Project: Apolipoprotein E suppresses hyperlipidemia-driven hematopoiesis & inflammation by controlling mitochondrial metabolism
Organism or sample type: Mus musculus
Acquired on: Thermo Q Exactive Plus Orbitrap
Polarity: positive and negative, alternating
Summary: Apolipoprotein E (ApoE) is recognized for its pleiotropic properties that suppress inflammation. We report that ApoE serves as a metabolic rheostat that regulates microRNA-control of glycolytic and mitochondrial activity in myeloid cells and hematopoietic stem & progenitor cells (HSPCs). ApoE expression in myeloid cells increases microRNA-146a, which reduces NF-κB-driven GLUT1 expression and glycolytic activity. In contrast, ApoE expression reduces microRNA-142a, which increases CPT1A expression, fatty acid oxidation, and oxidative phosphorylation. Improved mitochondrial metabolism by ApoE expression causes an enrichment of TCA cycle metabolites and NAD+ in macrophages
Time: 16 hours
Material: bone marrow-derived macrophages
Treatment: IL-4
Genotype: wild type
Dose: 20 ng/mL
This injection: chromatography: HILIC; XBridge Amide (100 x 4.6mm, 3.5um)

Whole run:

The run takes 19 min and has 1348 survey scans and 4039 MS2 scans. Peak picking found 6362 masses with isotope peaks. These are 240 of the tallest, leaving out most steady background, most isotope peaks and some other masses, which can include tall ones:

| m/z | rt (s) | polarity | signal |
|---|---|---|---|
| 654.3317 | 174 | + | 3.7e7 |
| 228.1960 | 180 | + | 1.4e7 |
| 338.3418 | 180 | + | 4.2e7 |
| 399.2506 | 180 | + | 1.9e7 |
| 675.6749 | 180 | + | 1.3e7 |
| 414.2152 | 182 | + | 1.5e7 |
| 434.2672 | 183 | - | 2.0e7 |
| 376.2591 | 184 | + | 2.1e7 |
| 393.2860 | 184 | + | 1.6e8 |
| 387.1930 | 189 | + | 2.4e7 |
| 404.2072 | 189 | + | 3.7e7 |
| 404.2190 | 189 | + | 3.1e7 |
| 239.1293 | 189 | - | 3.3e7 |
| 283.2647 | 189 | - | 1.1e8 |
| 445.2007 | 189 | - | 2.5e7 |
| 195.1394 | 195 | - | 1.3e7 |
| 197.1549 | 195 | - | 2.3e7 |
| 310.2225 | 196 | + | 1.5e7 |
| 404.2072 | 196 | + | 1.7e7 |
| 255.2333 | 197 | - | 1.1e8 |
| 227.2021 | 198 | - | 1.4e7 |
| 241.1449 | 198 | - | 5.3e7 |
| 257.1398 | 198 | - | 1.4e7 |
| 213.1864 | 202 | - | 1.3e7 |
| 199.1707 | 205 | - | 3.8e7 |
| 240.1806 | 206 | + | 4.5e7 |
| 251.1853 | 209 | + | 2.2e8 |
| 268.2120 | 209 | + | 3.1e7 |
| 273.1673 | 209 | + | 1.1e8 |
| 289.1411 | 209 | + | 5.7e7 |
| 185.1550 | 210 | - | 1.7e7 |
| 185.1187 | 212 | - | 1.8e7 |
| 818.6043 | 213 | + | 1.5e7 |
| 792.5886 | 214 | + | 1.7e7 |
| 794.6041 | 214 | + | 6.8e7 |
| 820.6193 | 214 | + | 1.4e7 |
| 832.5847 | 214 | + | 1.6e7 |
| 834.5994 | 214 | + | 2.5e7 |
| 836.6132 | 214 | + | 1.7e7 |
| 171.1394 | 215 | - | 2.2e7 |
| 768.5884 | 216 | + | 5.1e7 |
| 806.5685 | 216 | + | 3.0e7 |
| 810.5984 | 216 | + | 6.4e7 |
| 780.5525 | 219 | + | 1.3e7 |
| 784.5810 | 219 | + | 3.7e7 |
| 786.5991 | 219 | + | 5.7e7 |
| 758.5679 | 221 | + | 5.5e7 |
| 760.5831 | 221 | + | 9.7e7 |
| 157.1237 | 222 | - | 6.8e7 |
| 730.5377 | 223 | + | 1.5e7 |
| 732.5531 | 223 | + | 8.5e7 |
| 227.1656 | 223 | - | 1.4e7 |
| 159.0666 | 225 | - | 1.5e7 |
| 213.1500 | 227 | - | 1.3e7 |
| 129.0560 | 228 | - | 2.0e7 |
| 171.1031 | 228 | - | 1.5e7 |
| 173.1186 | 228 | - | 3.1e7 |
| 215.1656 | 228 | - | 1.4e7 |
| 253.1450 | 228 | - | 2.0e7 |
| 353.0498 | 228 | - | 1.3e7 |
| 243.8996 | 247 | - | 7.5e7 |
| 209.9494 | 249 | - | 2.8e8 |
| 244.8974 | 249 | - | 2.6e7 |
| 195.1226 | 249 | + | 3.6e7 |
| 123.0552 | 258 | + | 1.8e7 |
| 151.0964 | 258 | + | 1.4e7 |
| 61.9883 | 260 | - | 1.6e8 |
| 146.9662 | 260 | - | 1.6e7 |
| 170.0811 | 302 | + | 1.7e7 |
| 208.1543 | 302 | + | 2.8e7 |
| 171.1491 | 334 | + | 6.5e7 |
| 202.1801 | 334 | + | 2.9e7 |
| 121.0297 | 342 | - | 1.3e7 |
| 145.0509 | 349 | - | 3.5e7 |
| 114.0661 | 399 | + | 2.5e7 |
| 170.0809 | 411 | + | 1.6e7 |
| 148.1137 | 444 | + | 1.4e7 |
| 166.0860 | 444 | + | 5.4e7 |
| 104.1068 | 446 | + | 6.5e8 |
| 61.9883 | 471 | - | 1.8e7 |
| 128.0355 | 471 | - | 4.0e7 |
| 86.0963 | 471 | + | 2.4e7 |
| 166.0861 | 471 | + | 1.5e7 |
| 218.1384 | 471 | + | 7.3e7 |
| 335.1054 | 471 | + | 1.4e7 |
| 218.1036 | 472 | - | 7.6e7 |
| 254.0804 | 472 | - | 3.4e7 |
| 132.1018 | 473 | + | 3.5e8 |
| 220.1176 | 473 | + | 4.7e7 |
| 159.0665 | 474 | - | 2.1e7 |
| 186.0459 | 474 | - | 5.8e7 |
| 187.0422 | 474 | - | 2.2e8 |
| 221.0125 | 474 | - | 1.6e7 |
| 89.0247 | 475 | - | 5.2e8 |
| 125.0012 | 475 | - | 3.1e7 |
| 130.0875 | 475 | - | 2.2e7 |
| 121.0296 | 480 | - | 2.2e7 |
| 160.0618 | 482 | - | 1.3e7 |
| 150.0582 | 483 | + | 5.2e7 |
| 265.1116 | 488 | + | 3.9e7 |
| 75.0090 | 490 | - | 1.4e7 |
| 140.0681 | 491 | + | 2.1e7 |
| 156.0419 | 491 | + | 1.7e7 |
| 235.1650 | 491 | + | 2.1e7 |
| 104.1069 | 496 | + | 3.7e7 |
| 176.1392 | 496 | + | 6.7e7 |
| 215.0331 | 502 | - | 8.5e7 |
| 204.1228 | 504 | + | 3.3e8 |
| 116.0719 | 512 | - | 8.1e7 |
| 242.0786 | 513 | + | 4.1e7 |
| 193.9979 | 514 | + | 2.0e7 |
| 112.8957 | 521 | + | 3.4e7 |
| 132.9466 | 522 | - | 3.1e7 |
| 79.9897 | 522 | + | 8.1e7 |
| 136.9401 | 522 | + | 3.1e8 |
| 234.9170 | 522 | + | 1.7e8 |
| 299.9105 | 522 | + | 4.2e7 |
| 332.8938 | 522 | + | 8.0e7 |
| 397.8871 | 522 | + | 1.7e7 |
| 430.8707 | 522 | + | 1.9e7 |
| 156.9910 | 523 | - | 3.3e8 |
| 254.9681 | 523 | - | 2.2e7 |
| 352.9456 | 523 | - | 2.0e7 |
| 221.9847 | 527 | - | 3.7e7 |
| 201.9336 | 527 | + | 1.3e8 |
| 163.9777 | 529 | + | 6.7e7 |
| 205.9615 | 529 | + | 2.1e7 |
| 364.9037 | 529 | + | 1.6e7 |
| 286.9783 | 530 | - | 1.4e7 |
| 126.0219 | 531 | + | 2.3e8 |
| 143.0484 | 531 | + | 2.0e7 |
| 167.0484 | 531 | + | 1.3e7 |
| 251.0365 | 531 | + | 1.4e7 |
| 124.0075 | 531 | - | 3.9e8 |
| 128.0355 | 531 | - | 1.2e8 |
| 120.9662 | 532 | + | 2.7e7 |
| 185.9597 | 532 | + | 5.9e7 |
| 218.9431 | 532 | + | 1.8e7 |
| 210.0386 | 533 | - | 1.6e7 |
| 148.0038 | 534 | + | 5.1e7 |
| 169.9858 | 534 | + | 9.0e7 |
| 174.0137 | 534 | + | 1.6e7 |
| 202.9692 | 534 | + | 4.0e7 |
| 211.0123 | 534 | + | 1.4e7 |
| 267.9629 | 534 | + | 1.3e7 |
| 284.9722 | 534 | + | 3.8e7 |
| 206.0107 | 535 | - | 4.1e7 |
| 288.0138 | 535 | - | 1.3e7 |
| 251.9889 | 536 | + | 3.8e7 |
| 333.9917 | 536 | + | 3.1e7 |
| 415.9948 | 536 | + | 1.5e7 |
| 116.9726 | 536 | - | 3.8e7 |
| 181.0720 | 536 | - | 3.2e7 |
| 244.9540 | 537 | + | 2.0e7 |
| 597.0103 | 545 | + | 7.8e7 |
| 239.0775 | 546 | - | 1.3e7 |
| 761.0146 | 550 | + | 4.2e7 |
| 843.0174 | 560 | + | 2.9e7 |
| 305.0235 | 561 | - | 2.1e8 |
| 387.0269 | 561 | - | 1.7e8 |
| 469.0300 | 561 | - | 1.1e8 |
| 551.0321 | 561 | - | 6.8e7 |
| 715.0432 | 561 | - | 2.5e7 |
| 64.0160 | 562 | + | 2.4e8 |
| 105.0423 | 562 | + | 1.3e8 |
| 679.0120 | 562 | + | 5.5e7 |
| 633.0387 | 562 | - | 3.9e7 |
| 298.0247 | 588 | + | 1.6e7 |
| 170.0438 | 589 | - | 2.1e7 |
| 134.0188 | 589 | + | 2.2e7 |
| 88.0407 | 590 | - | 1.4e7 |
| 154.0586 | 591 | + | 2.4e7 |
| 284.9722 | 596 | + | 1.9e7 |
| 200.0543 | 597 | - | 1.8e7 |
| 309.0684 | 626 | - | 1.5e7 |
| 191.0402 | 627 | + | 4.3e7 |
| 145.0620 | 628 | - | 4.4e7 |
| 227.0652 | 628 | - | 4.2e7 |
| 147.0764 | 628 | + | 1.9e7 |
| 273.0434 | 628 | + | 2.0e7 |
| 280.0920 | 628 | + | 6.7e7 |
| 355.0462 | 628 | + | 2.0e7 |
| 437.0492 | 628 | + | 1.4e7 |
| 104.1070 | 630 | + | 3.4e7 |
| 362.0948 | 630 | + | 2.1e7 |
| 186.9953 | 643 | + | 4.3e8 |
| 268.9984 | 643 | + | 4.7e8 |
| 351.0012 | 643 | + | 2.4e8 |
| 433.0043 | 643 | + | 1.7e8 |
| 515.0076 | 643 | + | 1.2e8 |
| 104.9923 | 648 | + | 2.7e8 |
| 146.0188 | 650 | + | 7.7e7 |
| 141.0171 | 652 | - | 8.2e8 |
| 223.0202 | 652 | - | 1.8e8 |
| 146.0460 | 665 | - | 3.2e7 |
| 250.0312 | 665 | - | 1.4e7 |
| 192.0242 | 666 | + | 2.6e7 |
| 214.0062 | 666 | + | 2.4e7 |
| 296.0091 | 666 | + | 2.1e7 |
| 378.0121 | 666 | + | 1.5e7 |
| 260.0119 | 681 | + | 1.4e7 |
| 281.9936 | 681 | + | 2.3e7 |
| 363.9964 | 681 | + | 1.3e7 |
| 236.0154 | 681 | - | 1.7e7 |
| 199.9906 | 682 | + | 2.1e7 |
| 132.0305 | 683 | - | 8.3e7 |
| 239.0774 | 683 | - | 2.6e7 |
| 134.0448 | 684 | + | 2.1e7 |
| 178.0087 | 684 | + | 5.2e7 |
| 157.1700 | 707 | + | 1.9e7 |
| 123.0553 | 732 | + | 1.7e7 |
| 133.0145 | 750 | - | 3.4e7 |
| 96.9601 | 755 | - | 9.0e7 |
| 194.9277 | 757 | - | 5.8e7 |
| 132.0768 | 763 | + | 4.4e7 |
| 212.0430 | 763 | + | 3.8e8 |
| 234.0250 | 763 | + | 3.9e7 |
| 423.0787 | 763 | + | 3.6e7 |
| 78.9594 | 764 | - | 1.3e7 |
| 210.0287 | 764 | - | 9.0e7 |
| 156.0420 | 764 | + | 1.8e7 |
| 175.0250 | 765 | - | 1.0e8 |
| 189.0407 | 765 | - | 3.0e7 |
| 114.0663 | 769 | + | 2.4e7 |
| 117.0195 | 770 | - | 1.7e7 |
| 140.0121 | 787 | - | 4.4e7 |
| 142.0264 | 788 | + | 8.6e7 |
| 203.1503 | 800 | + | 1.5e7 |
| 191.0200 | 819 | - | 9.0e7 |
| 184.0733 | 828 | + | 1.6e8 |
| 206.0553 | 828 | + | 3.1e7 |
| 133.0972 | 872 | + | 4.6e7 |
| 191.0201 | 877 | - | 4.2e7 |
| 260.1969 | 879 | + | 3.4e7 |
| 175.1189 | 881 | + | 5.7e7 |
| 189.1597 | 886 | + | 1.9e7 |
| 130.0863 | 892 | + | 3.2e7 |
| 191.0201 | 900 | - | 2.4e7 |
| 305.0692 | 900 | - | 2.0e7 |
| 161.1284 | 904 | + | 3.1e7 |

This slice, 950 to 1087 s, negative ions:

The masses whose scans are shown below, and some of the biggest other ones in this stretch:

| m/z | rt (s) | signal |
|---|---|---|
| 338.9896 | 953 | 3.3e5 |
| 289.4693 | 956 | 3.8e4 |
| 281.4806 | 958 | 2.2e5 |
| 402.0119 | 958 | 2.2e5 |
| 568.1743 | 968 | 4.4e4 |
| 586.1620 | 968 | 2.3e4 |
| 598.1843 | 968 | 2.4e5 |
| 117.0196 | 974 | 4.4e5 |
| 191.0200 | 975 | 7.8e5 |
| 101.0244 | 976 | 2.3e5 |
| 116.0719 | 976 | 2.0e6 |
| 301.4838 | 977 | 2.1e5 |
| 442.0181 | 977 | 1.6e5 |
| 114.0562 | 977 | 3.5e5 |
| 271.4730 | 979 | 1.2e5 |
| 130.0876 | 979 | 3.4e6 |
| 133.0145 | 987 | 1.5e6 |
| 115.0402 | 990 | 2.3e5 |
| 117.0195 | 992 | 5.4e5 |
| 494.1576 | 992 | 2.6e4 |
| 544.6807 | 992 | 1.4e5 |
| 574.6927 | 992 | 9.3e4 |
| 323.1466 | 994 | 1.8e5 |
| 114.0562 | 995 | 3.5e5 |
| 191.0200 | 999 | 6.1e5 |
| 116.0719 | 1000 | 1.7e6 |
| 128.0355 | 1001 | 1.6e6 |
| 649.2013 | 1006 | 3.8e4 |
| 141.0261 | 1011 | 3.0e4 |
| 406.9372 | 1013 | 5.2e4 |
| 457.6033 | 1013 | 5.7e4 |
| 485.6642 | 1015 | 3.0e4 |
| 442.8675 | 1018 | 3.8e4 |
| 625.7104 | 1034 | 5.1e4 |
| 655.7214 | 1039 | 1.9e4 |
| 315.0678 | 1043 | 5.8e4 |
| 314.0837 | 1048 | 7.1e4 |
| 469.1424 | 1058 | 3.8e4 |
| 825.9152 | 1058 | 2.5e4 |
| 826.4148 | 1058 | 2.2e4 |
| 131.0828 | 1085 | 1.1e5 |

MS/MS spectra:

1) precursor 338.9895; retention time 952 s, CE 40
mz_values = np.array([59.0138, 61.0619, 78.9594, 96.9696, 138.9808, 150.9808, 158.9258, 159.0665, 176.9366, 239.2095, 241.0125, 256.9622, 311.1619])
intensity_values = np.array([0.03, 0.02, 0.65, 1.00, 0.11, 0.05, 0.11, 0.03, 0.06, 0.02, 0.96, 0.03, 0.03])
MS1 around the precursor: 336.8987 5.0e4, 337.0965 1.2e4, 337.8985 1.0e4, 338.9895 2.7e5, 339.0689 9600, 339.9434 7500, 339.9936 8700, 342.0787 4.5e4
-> Ion formula C6H13O12P2-; adduct and structure open. Class: Organooxygen compounds.
Annotated peaks:
78.9594: O3P-
96.9696: H2O4P-
138.9808: C2H4O5P-
150.9808: C3H4O5P- loss of C3H9O7P
241.0125: C6H10O8P- loss of H3PO4

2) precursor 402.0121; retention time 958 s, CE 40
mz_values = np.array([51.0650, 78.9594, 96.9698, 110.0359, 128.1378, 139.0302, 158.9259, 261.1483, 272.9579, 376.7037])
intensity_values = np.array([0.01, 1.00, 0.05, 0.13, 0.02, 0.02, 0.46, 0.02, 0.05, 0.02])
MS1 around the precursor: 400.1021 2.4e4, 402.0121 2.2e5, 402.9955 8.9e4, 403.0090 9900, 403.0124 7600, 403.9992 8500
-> Cytidine 5'-diphosphate, C9H15N3O11P2, [M-H]-, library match (level 2). SMILES N=c1ccn(C2OC(COP(=O)(O)OP(=O)(O)O)C(O)C2O)c(O)n1 Stereochemistry is not determined. (Nucleosides, nucleotides, and analogues / Pyrimidine nucleotides).
Annotated peaks:
78.9594: O3P- metaphosphate
96.9698: H2O4P- dihydrogen phosphate
110.0359: C4H4N3O-
272.9579: C5H7O9P2- loss of C4H7N3O2

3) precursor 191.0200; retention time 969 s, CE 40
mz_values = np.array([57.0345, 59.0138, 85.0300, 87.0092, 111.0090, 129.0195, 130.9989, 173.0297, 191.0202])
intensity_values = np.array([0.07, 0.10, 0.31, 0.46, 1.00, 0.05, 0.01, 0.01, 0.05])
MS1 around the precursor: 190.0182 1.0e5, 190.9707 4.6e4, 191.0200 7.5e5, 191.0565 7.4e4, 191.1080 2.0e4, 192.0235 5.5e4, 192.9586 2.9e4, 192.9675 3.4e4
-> C6H8O7, seen as [M-H]-. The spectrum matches Citric acid, O=C(O)CC(O)(CC(=O)O)C(=O)O (MSI level 2). Compound class: Organic acids and derivatives > Carboxylic acids and derivatives.
Annotated peaks:
57.0345: C3H5O- loss of C3H2O6
59.0138: C2H3O2- acetate or sugar cross-ring ion
85.0300: C4H5O2- loss of C2H2O5
87.0092: C3H3O3- loss of C3H4O4
111.0090: C5H3O3- loss of CH4O4
129.0195: C5H5O4- loss of CH2O3
191.0202: C6H7O7- precursor

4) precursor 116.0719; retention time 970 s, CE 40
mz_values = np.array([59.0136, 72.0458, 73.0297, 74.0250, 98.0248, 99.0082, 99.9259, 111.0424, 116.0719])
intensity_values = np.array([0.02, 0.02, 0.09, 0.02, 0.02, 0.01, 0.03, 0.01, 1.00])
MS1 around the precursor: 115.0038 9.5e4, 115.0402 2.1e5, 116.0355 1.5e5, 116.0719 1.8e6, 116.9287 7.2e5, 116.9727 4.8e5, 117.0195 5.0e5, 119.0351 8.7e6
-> Ion formula C5H10NO2-; adduct and structure open. Class: Carboxylic acids and derivatives.
Annotated peaks:
59.0136: C2H3O2- loss of C3H7N
72.0458: C3H6NO- loss of C2H4O
73.0297: C3H5O2- loss of C2H5N
74.0250: C2H4NO2- loss of C3H6
116.0719: C5H10NO2- precursor

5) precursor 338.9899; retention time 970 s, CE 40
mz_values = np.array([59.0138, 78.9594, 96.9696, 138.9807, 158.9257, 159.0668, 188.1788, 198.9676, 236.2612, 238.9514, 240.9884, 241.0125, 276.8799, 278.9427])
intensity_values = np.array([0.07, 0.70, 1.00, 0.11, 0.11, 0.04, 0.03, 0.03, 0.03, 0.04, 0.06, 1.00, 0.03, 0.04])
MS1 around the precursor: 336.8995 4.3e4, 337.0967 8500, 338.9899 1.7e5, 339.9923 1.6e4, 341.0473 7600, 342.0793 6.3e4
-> Ion formula C6H13O12P2-; adduct and structure open. Class: Organooxygen compounds.
Annotated peaks:
59.0138: C2H3O2-
78.9594: O3P-
96.9696: H2O4P-
138.9807: C2H4O5P-
240.9884: C2H11O9P2- loss of C4H2O3
241.0125: C6H10O8P- loss of H3PO4

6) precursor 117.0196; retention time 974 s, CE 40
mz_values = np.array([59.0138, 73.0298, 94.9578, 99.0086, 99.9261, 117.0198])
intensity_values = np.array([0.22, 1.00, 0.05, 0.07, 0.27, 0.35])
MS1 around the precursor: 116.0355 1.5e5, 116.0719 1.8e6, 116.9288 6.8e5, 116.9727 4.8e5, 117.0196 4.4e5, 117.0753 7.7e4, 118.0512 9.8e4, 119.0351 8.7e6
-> Ion formula C4H5O4-; adduct and structure open.
Annotated peaks:
59.0138: C2H3O2- loss of C2H2O2
73.0298: C3H5O2- loss of CO2
99.0086: C4H3O3- loss of H2O
117.0198: C4H5O4- precursor

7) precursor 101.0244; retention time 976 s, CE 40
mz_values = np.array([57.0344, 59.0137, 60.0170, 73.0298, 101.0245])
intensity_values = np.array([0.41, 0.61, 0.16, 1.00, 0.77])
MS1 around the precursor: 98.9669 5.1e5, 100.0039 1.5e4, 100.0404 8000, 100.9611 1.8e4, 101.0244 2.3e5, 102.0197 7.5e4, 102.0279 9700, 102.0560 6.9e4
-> Ion formula C4H5O3-; adduct and structure open.
Annotated peaks:
57.0344: C3H5O- loss of CO2
59.0137: C2H3O2- loss of C2H2O
73.0298: C3H5O2- loss of CO
101.0245: C4H5O3- precursor

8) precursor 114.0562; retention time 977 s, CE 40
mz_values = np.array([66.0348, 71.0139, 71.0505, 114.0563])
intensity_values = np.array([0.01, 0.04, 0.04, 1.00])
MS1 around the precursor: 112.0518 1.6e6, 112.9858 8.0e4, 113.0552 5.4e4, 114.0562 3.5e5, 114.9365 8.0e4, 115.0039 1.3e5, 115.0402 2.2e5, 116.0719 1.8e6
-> Ion C5H8NO2-, likely [M-H]- of C5H9NO2; structure open.
Annotated peaks:
66.0348: C4H4N- loss of CH4O2
71.0139: C3H3O2- loss of C2H5N
71.0505: C4H7O- loss of HNCO
114.0563: C5H8NO2- precursor
Ranked candidates for C5H9NO2 [M-H]-:
3-aminocyclobutane-1-carboxylic acid, NC1CC(C(=O)O)C1: 10%
4-methylazetidine-2-carboxylic acid, CC1CC(C(=O)O)N1: 5%
other: 85%

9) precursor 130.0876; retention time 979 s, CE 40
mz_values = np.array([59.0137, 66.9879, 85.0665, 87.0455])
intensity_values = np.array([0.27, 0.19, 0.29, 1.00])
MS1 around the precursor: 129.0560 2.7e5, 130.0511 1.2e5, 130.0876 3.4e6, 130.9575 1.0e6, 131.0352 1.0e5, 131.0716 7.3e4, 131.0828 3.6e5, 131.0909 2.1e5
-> Ion formula C6H12NO2-; adduct and structure open.
Annotated peaks:
59.0137: C2H3O2- loss of C4H9N
85.0665: C5H9O- loss of CH3NO
87.0455: C4H7O2- loss of C2H5N

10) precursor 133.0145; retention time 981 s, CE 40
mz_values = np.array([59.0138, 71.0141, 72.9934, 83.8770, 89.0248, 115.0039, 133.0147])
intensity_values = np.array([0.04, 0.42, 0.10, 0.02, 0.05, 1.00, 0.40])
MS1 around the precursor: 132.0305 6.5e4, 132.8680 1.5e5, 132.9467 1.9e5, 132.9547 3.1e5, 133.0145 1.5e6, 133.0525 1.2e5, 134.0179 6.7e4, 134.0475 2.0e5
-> Ion formula C4H5O5-; adduct and structure open. Class: Hydroxy acids and derivatives.
Annotated peaks:
71.0141: C3H3O2- loss of CH2O3
72.9934: C2HO3- loss of C2H4O2
89.0248: C3H5O3- loss of CO2
115.0039: C4H3O4- loss of H2O
133.0147: C4H5O5- precursor

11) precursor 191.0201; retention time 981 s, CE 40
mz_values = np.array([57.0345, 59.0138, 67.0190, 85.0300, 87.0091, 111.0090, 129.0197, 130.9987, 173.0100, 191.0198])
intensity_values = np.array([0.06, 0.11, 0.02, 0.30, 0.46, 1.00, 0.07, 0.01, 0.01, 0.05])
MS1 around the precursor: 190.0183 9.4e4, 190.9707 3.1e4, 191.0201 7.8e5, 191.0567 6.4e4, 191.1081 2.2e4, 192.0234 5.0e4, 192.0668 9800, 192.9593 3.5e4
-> [M-H]- of Citric acid (C6H8O7); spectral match. O=C(O)CC(O)(CC(=O)O)C(=O)O. (Organic acids and derivatives / Carboxylic acids and derivatives).
Annotated peaks:
57.0345: C3H5O- loss of C3H2O6
59.0138: C2H3O2- acetate or sugar cross-ring ion
67.0190: C4H3O- loss of C2H4O6
85.0300: C4H5O2- loss of C2H2O5
87.0091: C3H3O3- loss of C3H4O4
111.0090: C5H3O3- loss of CH4O4
129.0197: C5H5O4- loss of CH2O3
191.0198: C6H7O7- precursor

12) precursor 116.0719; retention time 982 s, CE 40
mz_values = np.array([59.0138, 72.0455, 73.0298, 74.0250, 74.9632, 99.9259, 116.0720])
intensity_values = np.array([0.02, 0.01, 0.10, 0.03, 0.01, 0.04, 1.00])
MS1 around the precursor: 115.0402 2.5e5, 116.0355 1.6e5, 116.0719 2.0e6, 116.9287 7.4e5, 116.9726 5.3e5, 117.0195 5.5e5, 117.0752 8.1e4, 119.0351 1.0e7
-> Ion formula C5H10NO2-; adduct and structure open. Class: Carboxylic acids and derivatives.
Annotated peaks:
59.0138: C2H3O2- loss of C3H7N
72.0455: C3H6NO- loss of C2H4O
73.0298: C3H5O2- loss of C2H5N
74.0250: C2H4NO2- loss of C3H6
116.0720: C5H10NO2- precursor

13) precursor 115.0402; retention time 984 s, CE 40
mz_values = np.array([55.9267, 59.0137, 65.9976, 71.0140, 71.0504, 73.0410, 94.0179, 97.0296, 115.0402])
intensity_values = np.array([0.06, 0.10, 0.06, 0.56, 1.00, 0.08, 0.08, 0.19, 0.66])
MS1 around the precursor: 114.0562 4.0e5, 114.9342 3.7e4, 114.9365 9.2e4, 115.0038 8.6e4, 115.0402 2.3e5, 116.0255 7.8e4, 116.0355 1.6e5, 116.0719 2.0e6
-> Ion formula C5H7O3-; adduct and structure open.
Annotated peaks:
59.0137: C2H3O2- loss of C3H4O
71.0140: C3H3O2- loss of C2H4O
71.0504: C4H7O- loss of CO2
97.0296: C5H5O2- loss of H2O
115.0402: C5H7O3- precursor

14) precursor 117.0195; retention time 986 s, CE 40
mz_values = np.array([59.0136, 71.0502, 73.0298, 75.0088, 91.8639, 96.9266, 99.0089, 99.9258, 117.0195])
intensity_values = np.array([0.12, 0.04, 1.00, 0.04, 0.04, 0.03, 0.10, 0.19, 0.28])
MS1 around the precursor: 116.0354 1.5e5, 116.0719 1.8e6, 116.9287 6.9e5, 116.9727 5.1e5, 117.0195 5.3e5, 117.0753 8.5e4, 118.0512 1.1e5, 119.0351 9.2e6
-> Ion formula C4H5O4-; adduct and structure open.
Annotated peaks:
59.0136: C2H3O2- loss of C2H2O2
73.0298: C3H5O2- loss of CO2
99.0089: C4H3O3- loss of H2O
117.0195: C4H5O4- precursor

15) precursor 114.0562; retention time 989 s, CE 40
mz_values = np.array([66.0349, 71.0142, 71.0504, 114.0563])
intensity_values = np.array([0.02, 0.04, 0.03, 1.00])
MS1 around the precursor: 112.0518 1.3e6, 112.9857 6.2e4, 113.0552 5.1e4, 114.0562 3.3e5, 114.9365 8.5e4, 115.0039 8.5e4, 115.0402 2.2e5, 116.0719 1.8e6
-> Ion C5H8NO2-, likely [M-H]- of C5H9NO2; structure open.
Annotated peaks:
66.0349: C4H4N- loss of CH4O2
71.0142: C3H3O2- loss of C2H5N
71.0504: C4H7O- loss of HNCO
114.0563: C5H8NO2- precursor
Ranked candidates for C5H9NO2 [M-H]-:
3-aminocyclobutane-1-carboxylic acid, NC1CC(C(=O)O)C1: 10%
4-methylazetidine-2-carboxylic acid, CC1CC(C(=O)O)N1: 5%
other: 85%

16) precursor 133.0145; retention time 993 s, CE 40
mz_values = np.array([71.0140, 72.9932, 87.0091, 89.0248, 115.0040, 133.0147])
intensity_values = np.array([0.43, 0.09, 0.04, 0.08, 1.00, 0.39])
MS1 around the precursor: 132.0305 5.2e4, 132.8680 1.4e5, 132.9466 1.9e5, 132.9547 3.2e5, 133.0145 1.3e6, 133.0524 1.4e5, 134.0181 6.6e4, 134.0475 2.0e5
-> Malic acid, C4H6O5, [M-H]-, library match (level 2). SMILES O=C(O)CC(O)C(=O)O. Compound class: Organic acids and derivatives > Hydroxy acids and derivatives.
Annotated peaks:
71.0140: C3H3O2- loss of CH2O3
72.9932: C2HO3- loss of C2H4O2
87.0091: C3H3O3- loss of CH2O2
89.0248: C3H5O3- loss of CO2
115.0040: C4H3O4- loss of H2O
133.0147: C4H5O5- precursor

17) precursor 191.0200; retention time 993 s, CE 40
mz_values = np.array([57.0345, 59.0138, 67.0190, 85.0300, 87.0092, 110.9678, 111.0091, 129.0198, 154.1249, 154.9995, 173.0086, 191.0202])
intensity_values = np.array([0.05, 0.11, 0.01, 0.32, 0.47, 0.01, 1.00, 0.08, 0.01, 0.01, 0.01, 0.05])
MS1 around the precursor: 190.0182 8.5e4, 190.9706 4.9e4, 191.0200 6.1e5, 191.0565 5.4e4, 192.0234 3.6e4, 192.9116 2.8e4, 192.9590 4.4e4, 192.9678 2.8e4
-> Level 2: Citric acid | C6H8O7 | [M-H]- | O=C(O)CC(O)(CC(=O)O)C(=O)O. Compound class: Carboxylic acids and derivatives.
Annotated peaks:
57.0345: C3H5O- loss of C3H2O6
59.0138: C2H3O2- acetate or sugar cross-ring ion
67.0190: C4H3O- loss of C2H4O6
85.0300: C4H5O2- loss of C2H2O5
87.0092: C3H3O3- loss of C3H4O4
111.0091: C5H3O3- loss of CH4O4
129.0198: C5H5O4- loss of CH2O3
191.0202: C6H7O7- precursor

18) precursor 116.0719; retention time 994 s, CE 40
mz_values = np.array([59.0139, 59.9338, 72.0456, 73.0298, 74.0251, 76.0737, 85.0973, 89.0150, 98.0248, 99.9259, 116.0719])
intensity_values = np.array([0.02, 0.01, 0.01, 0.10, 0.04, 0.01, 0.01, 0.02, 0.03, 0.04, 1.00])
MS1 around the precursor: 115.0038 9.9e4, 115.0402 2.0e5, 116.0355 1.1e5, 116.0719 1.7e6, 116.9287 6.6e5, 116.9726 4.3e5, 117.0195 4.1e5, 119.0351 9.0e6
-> Ion formula C5H10NO2-; adduct and structure open. Class: Carboxylic acids and derivatives.
Annotated peaks:
59.0139: C2H3O2- loss of C3H7N
72.0456: C3H6NO- loss of C2H4O
73.0298: C3H5O2- loss of C2H5N
74.0251: C2H4NO2- loss of C3H6
116.0719: C5H10NO2- precursor

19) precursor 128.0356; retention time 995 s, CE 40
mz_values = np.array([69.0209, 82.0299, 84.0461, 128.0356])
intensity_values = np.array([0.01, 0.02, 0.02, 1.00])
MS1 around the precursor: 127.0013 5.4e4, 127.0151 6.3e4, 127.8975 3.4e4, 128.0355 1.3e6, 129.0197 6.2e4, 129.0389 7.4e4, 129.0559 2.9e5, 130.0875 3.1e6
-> Ion formula C5H6NO3-; adduct and structure open.
Annotated peaks:
82.0299: C4H4NO- loss of CH2O2
84.0461: C4H6NO- loss of CO2
128.0356: C5H6NO3- precursor

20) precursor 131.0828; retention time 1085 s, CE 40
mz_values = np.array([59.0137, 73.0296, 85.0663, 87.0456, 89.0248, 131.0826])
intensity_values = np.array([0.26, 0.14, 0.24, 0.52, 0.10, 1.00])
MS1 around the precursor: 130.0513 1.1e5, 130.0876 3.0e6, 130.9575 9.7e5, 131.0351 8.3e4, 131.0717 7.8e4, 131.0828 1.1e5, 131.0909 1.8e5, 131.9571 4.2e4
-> Low-mass fragments fit 87.0456 C4H7O2-, 85.0663 C5H9O-, 73.0296 C3H5O2-, 59.0137 C2H3O2-. The spectrum may be mixed.

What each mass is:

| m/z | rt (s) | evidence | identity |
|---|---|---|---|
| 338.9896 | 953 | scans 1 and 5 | C6H13O12P2- |
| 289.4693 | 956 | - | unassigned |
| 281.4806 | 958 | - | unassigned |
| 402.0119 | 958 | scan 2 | putatively Cytidine 5'-diphosphate, C9H15N3O11P2 [M-H]- |
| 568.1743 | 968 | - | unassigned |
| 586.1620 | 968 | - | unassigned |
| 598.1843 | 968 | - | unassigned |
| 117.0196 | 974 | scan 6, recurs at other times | C4H5O4- (perhaps background, or a peak's tail) |
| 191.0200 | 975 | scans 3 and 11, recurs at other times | putatively Citric acid, C6H8O7 [M-H]- (perhaps background, or a peak's tail) |
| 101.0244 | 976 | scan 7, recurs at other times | C4H5O3- (perhaps background, or a peak's tail) |
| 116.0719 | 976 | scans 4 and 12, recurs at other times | C5H10NO2- (perhaps background, or a peak's tail) |
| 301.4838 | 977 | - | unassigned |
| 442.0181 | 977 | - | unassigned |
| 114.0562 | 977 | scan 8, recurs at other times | probably C5H9NO2 [M-H]- (perhaps background, or a peak's tail) |
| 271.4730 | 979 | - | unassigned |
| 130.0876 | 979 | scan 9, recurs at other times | C6H12NO2- (perhaps background, or a peak's tail) |
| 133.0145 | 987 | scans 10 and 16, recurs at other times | putatively Malic acid, C4H6O5 [M-H]- (perhaps background, or a peak's tail) |
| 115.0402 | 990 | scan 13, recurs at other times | C5H7O3- (perhaps background, or a peak's tail) |
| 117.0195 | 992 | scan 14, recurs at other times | C4H5O4- (perhaps background, or a peak's tail) |
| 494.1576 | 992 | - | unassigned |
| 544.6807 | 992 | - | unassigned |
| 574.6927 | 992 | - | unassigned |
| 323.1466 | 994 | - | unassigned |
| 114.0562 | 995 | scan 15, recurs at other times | probably C5H9NO2 [M-H]- (perhaps background, or a peak's tail) |
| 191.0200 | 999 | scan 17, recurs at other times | putatively Citric acid, C6H8O7 [M-H]- (perhaps background, or a peak's tail) |
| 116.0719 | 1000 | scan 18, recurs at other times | C5H10NO2- (perhaps background, or a peak's tail) |
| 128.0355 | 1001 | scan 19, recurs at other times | C5H6NO3- (perhaps background, or a peak's tail) |
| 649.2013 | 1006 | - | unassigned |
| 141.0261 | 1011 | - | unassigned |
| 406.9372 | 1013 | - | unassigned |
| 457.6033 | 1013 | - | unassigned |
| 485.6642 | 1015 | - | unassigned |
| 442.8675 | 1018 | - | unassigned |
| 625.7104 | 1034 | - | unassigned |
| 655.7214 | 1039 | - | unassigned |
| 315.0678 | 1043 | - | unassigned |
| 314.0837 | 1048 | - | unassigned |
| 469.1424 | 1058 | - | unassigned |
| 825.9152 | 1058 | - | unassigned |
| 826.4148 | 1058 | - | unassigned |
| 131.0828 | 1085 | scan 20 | unassigned |